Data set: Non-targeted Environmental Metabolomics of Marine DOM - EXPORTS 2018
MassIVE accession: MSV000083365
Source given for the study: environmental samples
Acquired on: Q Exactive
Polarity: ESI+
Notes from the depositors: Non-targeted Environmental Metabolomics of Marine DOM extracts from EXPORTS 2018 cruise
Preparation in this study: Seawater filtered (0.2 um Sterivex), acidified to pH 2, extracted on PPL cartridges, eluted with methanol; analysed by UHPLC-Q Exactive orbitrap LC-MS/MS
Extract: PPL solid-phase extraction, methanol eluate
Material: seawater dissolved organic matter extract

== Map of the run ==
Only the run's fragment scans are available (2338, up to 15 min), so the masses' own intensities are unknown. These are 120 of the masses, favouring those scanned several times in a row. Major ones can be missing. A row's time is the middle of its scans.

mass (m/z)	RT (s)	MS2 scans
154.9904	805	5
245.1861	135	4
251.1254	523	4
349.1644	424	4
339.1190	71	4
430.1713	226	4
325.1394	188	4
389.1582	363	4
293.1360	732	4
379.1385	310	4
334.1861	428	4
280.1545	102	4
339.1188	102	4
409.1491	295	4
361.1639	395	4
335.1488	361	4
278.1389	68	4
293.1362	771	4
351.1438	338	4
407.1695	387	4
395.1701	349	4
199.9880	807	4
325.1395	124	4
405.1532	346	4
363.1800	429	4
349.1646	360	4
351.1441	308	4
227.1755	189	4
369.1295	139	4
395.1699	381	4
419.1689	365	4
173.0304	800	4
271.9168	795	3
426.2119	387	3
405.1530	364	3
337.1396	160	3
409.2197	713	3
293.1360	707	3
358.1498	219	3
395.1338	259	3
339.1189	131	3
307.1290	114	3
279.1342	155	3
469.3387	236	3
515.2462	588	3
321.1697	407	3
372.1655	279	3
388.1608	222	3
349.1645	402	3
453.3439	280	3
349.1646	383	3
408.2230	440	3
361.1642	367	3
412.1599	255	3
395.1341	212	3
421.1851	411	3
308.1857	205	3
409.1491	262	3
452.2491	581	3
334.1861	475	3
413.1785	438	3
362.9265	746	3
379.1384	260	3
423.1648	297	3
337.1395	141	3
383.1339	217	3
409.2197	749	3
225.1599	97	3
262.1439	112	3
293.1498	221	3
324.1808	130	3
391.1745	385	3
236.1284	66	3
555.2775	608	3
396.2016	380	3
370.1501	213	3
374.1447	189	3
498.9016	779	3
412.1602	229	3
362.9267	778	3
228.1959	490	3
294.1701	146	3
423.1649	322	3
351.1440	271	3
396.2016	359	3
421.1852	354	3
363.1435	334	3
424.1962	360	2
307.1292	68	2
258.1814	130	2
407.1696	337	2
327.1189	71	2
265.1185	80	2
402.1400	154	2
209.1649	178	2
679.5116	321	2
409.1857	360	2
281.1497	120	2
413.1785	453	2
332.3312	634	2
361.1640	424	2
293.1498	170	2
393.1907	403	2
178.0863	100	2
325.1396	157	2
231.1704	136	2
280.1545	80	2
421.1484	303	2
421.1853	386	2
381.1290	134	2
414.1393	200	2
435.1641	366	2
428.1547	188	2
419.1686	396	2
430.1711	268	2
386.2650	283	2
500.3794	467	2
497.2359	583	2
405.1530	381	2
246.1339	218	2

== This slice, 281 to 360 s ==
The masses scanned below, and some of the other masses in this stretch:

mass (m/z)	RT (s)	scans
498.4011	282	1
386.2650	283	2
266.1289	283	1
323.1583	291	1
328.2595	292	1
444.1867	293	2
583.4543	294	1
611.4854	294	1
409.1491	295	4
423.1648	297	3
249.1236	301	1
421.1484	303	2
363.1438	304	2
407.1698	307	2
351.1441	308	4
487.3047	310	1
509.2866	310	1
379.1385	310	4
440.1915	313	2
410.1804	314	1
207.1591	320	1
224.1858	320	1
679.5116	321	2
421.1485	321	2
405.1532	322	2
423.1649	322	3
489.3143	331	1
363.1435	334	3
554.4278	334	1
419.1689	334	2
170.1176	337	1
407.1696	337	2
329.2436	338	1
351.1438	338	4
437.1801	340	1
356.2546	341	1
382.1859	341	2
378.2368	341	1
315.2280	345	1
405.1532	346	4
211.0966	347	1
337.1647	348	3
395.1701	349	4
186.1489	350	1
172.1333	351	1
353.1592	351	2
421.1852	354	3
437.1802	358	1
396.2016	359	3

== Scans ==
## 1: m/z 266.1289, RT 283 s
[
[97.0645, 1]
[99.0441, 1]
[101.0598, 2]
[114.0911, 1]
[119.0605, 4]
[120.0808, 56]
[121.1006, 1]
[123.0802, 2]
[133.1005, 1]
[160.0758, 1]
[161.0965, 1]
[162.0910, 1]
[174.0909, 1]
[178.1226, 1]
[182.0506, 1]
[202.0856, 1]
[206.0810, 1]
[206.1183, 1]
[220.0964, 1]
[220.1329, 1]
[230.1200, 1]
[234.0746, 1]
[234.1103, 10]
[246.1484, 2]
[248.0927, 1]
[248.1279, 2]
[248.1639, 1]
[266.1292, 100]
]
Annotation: C16H16N3O+; most likely C16H15N3O as [M+H]+. No structure assigned.
Peak formulas, by exact mass:
- 266.1292 precursor
- 120.0808 C8H10N+
- 119.0605 C7H7N2+
Chance of each structure for C16H15N3O [M+H]+:
- 2-phenyl-1-(3-phenyl-1,2,4-oxadiazol-5-yl)ethanamine, NC(Cc1ccccc1)c1nc(-c2ccccc2)no1 (0.20)
- not listed (0.80)

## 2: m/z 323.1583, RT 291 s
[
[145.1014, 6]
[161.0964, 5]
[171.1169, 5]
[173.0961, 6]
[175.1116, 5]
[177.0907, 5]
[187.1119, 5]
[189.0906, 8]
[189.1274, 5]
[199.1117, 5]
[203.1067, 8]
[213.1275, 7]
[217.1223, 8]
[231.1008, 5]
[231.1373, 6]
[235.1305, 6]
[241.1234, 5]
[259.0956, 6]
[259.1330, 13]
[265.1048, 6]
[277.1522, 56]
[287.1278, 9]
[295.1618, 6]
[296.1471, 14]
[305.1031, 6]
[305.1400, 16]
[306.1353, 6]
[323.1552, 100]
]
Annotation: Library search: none. No confident formula. Precursor loses HCN to 296.1471, CH2O2 to 277.1522. By mass alone: 171.1169 C13H15+, 145.1014 C11H13+.

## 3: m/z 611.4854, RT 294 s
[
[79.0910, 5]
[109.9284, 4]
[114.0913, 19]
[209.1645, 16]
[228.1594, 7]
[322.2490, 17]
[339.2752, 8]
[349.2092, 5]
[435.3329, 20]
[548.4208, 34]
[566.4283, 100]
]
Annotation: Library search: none. No confident formula. Precursor loses C2H7N to 566.4283. By mass alone: 114.0913 C6H12NO+.

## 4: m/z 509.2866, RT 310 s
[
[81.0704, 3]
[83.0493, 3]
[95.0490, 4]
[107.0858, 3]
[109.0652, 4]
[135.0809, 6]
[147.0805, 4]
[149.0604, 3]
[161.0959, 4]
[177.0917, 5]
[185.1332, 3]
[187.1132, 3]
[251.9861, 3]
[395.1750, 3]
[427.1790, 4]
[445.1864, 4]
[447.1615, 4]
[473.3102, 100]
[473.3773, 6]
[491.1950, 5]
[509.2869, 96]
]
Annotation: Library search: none. No confident formula. Precursor loses HCl to 473.3102. By mass alone: 135.0809 C9H11O+.

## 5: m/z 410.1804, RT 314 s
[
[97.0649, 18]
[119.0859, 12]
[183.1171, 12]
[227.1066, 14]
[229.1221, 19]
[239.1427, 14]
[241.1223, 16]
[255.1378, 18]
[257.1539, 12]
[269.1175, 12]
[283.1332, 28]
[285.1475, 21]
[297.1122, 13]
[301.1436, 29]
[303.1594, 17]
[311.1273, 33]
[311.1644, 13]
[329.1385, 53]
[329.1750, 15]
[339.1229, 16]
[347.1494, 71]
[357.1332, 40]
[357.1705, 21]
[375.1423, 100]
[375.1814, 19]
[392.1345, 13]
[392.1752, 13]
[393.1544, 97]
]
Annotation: C20H28NO8+; most likely C20H24O8 as [M+NH4]+. No structure assigned.
Peak formulas, by exact mass:
- 393.1544 C20H25O8+
- 357.1332 C20H21O6+
- 347.1494 C19H23O6+
- 339.1229 C20H19O5+
- 329.1385 C19H21O5+
- 311.1273 C19H19O4+
- 303.1594 C18H23O4+
- 301.1436 C18H21O4+
- 297.1122 C18H17O4+
- 283.1332 C18H19O3+
- 269.1175 C17H17O3+
- 257.1539 C17H21O2+
- 255.1378 C17H19O2+
- 241.1223 C16H17O2+
- 239.1427 C17H19O+
- 229.1221 C15H17O2+
- 227.1066 C15H15O2+
- 183.1171 C14H15+
- 119.0859 C9H11+
- 97.0649 C6H9O+

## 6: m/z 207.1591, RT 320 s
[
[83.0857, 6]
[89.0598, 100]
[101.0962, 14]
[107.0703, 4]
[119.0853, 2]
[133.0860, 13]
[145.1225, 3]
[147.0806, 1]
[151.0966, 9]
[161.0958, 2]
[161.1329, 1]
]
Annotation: Composition C10H23O4+; not identified further.
Peak formulas, by exact mass:
- 151.0966 C6H15O4+
- 133.0860 C6H13O3+
- 107.0703 C4H11O3+
- 101.0962 C6H13O+
- 89.0598 C4H9O2+
- 83.0857 C6H11+

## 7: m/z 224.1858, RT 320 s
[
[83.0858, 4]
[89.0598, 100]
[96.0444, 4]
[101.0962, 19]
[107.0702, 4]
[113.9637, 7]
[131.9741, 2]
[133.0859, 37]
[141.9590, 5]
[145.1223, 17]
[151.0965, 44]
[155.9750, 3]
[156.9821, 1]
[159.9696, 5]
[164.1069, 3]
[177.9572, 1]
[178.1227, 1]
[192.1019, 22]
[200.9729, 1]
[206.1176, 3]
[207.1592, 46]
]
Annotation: C10H22O4, seen as [M+NH4]+; assigned to Triethylene glycol monobutyl ether, CCCCOCCOCCOCCO. Likely class: Organooxygen compounds.
Peak formulas, by exact mass:
- 207.1592 C10H23O4+
- 151.0965 C6H15O4+ (piece *OCCOCCOCCO)
- 145.1223 C8H17O2+ (piece *CCOCCOCCCC)
- 107.0702 C4H11O3+ (piece *OCCOCCO)
- 101.0962 C6H13O+ (piece *CCOCCCC)
- 89.0598 C4H9O2+ (piece *CCOCCO)
- 83.0858 C6H11+
Chance of each structure for C10H22O4 [M+NH4]+:
- Triethylene glycol monobutyl ether, CCCCOCCOCCOCCO (0.97)
- not listed (0.03)

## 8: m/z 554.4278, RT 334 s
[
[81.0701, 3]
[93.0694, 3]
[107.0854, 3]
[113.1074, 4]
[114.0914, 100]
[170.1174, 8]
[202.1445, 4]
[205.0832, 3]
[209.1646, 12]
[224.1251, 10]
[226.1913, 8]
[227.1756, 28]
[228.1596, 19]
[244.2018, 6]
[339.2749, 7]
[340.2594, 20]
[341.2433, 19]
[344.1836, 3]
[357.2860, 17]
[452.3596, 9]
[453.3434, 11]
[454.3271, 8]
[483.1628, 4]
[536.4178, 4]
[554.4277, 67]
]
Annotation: C29H56N5O5+; most likely C29H55N5O5 as [M+H]+. No structure assigned.
Peak formulas, by exact mass:
- 554.4277 precursor
- 536.4178 C29H54N5O4+
- 454.3271 C24H44N3O5+
- 453.3434 C24H45N4O4+
- 452.3596 C24H46N5O3+
- 357.2860 C18H37N4O3+
- 341.2433 C18H33N2O4+
- 340.2594 C18H34N3O3+
- 339.2749 C18H35N4O2+
- 244.2018 C12H26N3O2+
- 228.1596 C12H22NO3+
- 227.1756 C12H23N2O2+
- 226.1913 C12H24N3O+
- 224.1251 C7H18N3O5+
- 209.1646 C12H21N2O+
- 170.1174 C9H16NO2+
- 114.0914 C6H12NO+
- 113.1074 C6H13N2+

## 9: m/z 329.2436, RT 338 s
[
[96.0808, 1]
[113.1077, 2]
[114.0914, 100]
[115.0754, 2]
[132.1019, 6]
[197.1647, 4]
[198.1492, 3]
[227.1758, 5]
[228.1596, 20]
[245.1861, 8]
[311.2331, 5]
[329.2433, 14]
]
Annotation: C17H33N2O4+; most likely C17H32N2O4 as [M+H]+. No structure assigned. Likely class: Fatty Acyls.
Peak formulas, by exact mass:
- 329.2433 precursor
- 311.2331 C17H31N2O3+
- 245.1861 C12H25N2O3+
- 228.1596 C12H22NO3+
- 227.1758 C12H23N2O2+
- 132.1019 C6H14NO2+
- 114.0914 C6H12NO+
Chance of each structure for C17H32N2O4 [M+H]+:
- CCCCC(=O)NCCCCCC(=O)NCCCCCC(=O)O (in silico) (0.10)
- CC(C)CC(=O)NCCCCCC(=O)NCCCCCC(=O)O (in silico) (0.05)
- not listed (0.85)

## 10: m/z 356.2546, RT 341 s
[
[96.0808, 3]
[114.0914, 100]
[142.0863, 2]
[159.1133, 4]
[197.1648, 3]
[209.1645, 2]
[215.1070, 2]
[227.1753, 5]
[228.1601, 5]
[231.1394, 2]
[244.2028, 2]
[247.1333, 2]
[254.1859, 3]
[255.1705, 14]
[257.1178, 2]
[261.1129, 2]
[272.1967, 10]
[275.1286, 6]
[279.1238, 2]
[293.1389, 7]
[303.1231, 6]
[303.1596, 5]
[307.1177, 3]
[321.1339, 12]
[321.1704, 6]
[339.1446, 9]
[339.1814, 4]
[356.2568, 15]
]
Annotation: C18H34N3O4+; most likely C18H33N3O4 as [M+H]+. No structure assigned. Likely class: Fatty Acyls.
Peak formulas, by exact mass:
- 356.2568 precursor
- 272.1967 C13H26N3O3+
- 255.1705 C13H23N2O3+
- 228.1601 C12H22NO3+
- 227.1753 C12H23N2O2+
- 114.0914 C6H12NO+

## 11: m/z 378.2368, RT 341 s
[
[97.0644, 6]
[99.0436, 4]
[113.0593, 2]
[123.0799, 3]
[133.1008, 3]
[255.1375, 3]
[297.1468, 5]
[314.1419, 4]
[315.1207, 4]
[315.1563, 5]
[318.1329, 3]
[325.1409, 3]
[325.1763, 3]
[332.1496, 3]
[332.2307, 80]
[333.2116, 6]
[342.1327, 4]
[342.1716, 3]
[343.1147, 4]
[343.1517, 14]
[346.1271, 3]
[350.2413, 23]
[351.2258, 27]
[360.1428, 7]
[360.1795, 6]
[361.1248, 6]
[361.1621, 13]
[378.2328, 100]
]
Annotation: Elutes with scan 10, and together they fit one molecule, C18H33N3O4, as [M+H]+ there and [M+Na]+ here. Without that clue: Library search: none. No confident formula. Precursor loses HCN to 351.2258, CO to 350.2413, CH2O2 to 332.2307.

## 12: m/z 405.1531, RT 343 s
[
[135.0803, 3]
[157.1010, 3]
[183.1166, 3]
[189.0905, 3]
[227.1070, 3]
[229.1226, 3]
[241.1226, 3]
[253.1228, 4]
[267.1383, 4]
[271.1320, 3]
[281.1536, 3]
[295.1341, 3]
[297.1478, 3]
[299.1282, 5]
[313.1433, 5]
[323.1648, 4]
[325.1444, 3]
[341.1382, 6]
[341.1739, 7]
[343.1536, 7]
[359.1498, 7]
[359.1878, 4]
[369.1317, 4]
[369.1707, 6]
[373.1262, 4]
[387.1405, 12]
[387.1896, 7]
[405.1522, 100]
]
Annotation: Reads as metal adduct ion.

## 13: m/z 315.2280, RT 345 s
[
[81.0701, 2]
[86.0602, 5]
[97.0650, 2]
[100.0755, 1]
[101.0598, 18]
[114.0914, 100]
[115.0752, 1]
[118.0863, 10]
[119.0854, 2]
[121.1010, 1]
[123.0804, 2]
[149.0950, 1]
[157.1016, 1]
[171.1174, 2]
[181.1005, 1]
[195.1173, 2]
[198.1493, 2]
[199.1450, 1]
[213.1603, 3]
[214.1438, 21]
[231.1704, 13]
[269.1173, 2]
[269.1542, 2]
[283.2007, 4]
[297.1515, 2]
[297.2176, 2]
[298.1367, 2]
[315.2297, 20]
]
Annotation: C16H31N2O4+; most likely C16H30N2O4 as [M+H]+. No structure assigned.
Peak formulas, by exact mass:
- 315.2297 precursor
- 231.1704 C11H23N2O3+
- 214.1438 C11H20NO3+
- 118.0863 C5H12NO2+
- 114.0914 C6H12NO+
- 101.0598 C5H9O2+
- 86.0602 C4H8NO+

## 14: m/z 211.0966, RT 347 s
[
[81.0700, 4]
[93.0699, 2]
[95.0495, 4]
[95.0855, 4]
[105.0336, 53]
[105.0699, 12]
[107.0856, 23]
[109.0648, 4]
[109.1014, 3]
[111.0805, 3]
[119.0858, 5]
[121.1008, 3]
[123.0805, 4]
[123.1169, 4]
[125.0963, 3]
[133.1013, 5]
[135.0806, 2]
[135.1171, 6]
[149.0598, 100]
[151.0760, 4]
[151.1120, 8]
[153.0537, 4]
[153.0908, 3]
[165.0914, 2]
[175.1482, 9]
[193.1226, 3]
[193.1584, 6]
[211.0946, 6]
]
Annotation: C11H15O4+; most likely C11H14O4 as [M+H]+. No structure assigned. Likely class: Benzene and substituted derivatives.
Peak formulas, by exact mass:
- 211.0946 precursor
- 149.0598 C9H9O2+
- 133.1013 C10H13+
- 119.0858 C9H11+
- 109.0648 C7H9O+
- 107.0856 C8H11+
- 105.0699 C8H9+
- 105.0336 C7H5O+
- 95.0495 C6H7O+
- 81.0700 C6H9+
Chance of each structure for C11H14O4 [M+H]+:
- 2-(2-Hydroxyethoxy)ethyl benzoate, O=C(OCCOCCO)c1ccccc1 (0.37)
- not listed (0.63)

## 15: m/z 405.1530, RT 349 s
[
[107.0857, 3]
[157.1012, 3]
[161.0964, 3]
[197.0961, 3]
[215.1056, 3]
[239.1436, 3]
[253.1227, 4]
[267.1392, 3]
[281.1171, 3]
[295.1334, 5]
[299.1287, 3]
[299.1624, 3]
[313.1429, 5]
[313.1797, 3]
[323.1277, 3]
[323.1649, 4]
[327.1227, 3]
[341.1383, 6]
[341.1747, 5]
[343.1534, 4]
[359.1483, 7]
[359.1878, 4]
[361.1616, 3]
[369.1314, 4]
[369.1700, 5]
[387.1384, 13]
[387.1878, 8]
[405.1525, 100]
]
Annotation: Reads as metal adduct ion.

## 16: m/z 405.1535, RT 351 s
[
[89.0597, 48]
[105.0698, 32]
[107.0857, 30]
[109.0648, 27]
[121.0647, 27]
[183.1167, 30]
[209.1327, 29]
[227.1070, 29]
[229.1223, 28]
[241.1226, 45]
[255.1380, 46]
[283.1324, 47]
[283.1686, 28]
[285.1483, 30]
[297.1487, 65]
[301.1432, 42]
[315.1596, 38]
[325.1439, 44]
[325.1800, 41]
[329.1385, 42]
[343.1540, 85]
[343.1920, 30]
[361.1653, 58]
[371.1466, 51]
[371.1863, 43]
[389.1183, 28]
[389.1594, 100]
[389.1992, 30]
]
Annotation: Likely calcium adduct ion: CaC15H29N2O8+.

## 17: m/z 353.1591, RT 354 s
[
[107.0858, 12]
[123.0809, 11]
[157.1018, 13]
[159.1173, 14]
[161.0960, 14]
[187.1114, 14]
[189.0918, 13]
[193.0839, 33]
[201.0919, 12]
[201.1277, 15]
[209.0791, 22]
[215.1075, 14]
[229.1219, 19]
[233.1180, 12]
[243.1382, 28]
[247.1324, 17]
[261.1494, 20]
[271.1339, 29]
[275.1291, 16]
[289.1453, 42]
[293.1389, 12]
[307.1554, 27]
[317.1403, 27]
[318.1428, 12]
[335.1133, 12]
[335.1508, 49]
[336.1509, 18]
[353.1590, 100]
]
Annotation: C18H25O7+; most likely C18H24O7 as [M+H]+. No structure assigned.
Peak formulas, by exact mass:
- 353.1590 precursor
- 293.1389 C16H21O5+
- 271.1339 C17H19O3+
- 261.1494 C16H21O3+
- 247.1324 C15H19O3+
- 243.1382 C16H19O2+
- 233.1180 C14H17O3+
- 229.1219 C15H17O2+
- 215.1075 C14H15O2+
- 201.1277 C14H17O+
- 201.0919 C13H13O2+
- 189.0918 C12H13O2+
- 187.1114 C13H15O+
- 161.0960 C11H13O+
- 159.1173 C12H15+
- 157.1018 C12H13+
- 107.0858 C8H11+

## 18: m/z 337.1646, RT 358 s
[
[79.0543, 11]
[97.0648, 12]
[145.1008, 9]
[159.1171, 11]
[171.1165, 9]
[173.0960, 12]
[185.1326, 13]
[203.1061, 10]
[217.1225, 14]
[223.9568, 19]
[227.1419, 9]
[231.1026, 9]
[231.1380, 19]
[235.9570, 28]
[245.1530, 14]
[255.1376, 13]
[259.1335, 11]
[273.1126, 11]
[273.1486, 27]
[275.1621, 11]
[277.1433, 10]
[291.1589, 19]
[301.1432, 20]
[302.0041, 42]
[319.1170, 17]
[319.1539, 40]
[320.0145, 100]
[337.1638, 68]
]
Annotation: C18H25O6+; most likely C18H24O6 as [M+H]+. No structure assigned.
Peak formulas, by exact mass:
- 337.1638 precursor
- 319.1539 C18H23O5+
- 301.1432 C18H21O4+
- 291.1589 C17H23O4+
- 277.1433 C16H21O4+
- 273.1486 C17H21O3+
- 273.1126 C16H17O4+
- 259.1335 C16H19O3+
- 255.1376 C17H19O2+
- 245.1530 C16H21O2+
- 231.1380 C15H19O2+
- 231.1026 C14H15O3+
- 217.1225 C14H17O2+
- 203.1061 C13H15O2+
- 185.1326 C14H17+
- 173.0960 C12H13O+
- 171.1165 C13H15+
- 159.1171 C12H15+
- 145.1008 C11H13+
- 97.0648 C6H9O+
- 79.0543 C6H7+

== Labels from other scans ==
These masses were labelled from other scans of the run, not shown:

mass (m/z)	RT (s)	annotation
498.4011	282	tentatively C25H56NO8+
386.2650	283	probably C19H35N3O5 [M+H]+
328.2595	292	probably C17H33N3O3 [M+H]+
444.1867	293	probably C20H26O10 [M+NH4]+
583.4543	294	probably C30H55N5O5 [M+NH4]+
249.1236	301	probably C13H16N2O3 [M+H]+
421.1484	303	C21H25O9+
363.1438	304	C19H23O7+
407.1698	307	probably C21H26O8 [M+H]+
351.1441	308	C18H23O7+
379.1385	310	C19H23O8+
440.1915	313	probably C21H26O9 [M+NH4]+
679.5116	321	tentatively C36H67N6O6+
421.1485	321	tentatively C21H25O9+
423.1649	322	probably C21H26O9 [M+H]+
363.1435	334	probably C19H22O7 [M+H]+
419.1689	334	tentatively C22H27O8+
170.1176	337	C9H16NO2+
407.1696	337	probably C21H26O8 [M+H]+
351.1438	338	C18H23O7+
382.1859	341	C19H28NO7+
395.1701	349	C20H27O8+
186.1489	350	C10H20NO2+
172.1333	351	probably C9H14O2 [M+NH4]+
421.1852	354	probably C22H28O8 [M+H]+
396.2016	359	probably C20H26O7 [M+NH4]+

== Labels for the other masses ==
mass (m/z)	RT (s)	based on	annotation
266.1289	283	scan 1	probably C16H15N3O [M+H]+
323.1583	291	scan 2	no label
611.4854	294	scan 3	no label
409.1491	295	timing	probably [M+H-H2O]+ of the molecule that gives 444.1867 (C20H26O10)
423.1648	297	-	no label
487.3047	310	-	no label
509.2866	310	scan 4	no label
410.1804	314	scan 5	probably C20H24O8 [M+NH4]+
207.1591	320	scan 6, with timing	probably [M+H]+ of the molecule that gives 224.1858 (Triethylene glycol monobutyl ether), usually a lab contaminant
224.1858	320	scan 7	Triethylene glycol monobutyl ether, C10H22O4 [M+NH4]+, usually a lab contaminant
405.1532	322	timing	probably [M+H-H2O]+ of the molecule that gives 423.1649 (C21H26O9)
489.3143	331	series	probably an ethoxylated polymer, in a series with steps of C2H4O
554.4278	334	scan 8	probably C29H55N5O5 [M+H]+
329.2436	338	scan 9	probably C17H32N2O4 [M+H]+
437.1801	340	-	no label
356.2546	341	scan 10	probably C18H33N3O4 [M+H]+
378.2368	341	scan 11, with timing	probably [M+Na]+ of the molecule that gives 356.2546 (C18H33N3O4)
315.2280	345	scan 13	probably C16H30N2O4 [M+H]+
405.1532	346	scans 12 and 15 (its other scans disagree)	probably a metal adduct ion
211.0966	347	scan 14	probably C11H14O4 [M+H]+
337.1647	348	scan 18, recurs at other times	probably C18H24O6 [M+H]+ (perhaps background, or a peak's tail)
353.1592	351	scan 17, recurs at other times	probably C18H24O7 [M+H]+ (perhaps background, or a peak's tail)
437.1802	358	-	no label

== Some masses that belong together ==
- At 293 s, 2 masses probably come from one molecule, C20H26O10: 444.1867 [M+NH4]+ and 409.1491 [M+H-H2O]+.
- At 320 s, 2 masses probably come from one molecule, Triethylene glycol monobutyl ether (C10H22O4), usually a lab contaminant: 224.1858 [M+NH4]+ and 207.1591 [M+H]+.
- At 322 s, 2 masses probably come from one molecule, C21H26O9: 423.1649 [M+H]+ and 405.1532 [M+H-H2O]+.
- At 341 s, 2 masses probably come from one molecule, C18H33N3O4: 356.2546 [M+H]+ and 378.2368 [M+Na]+.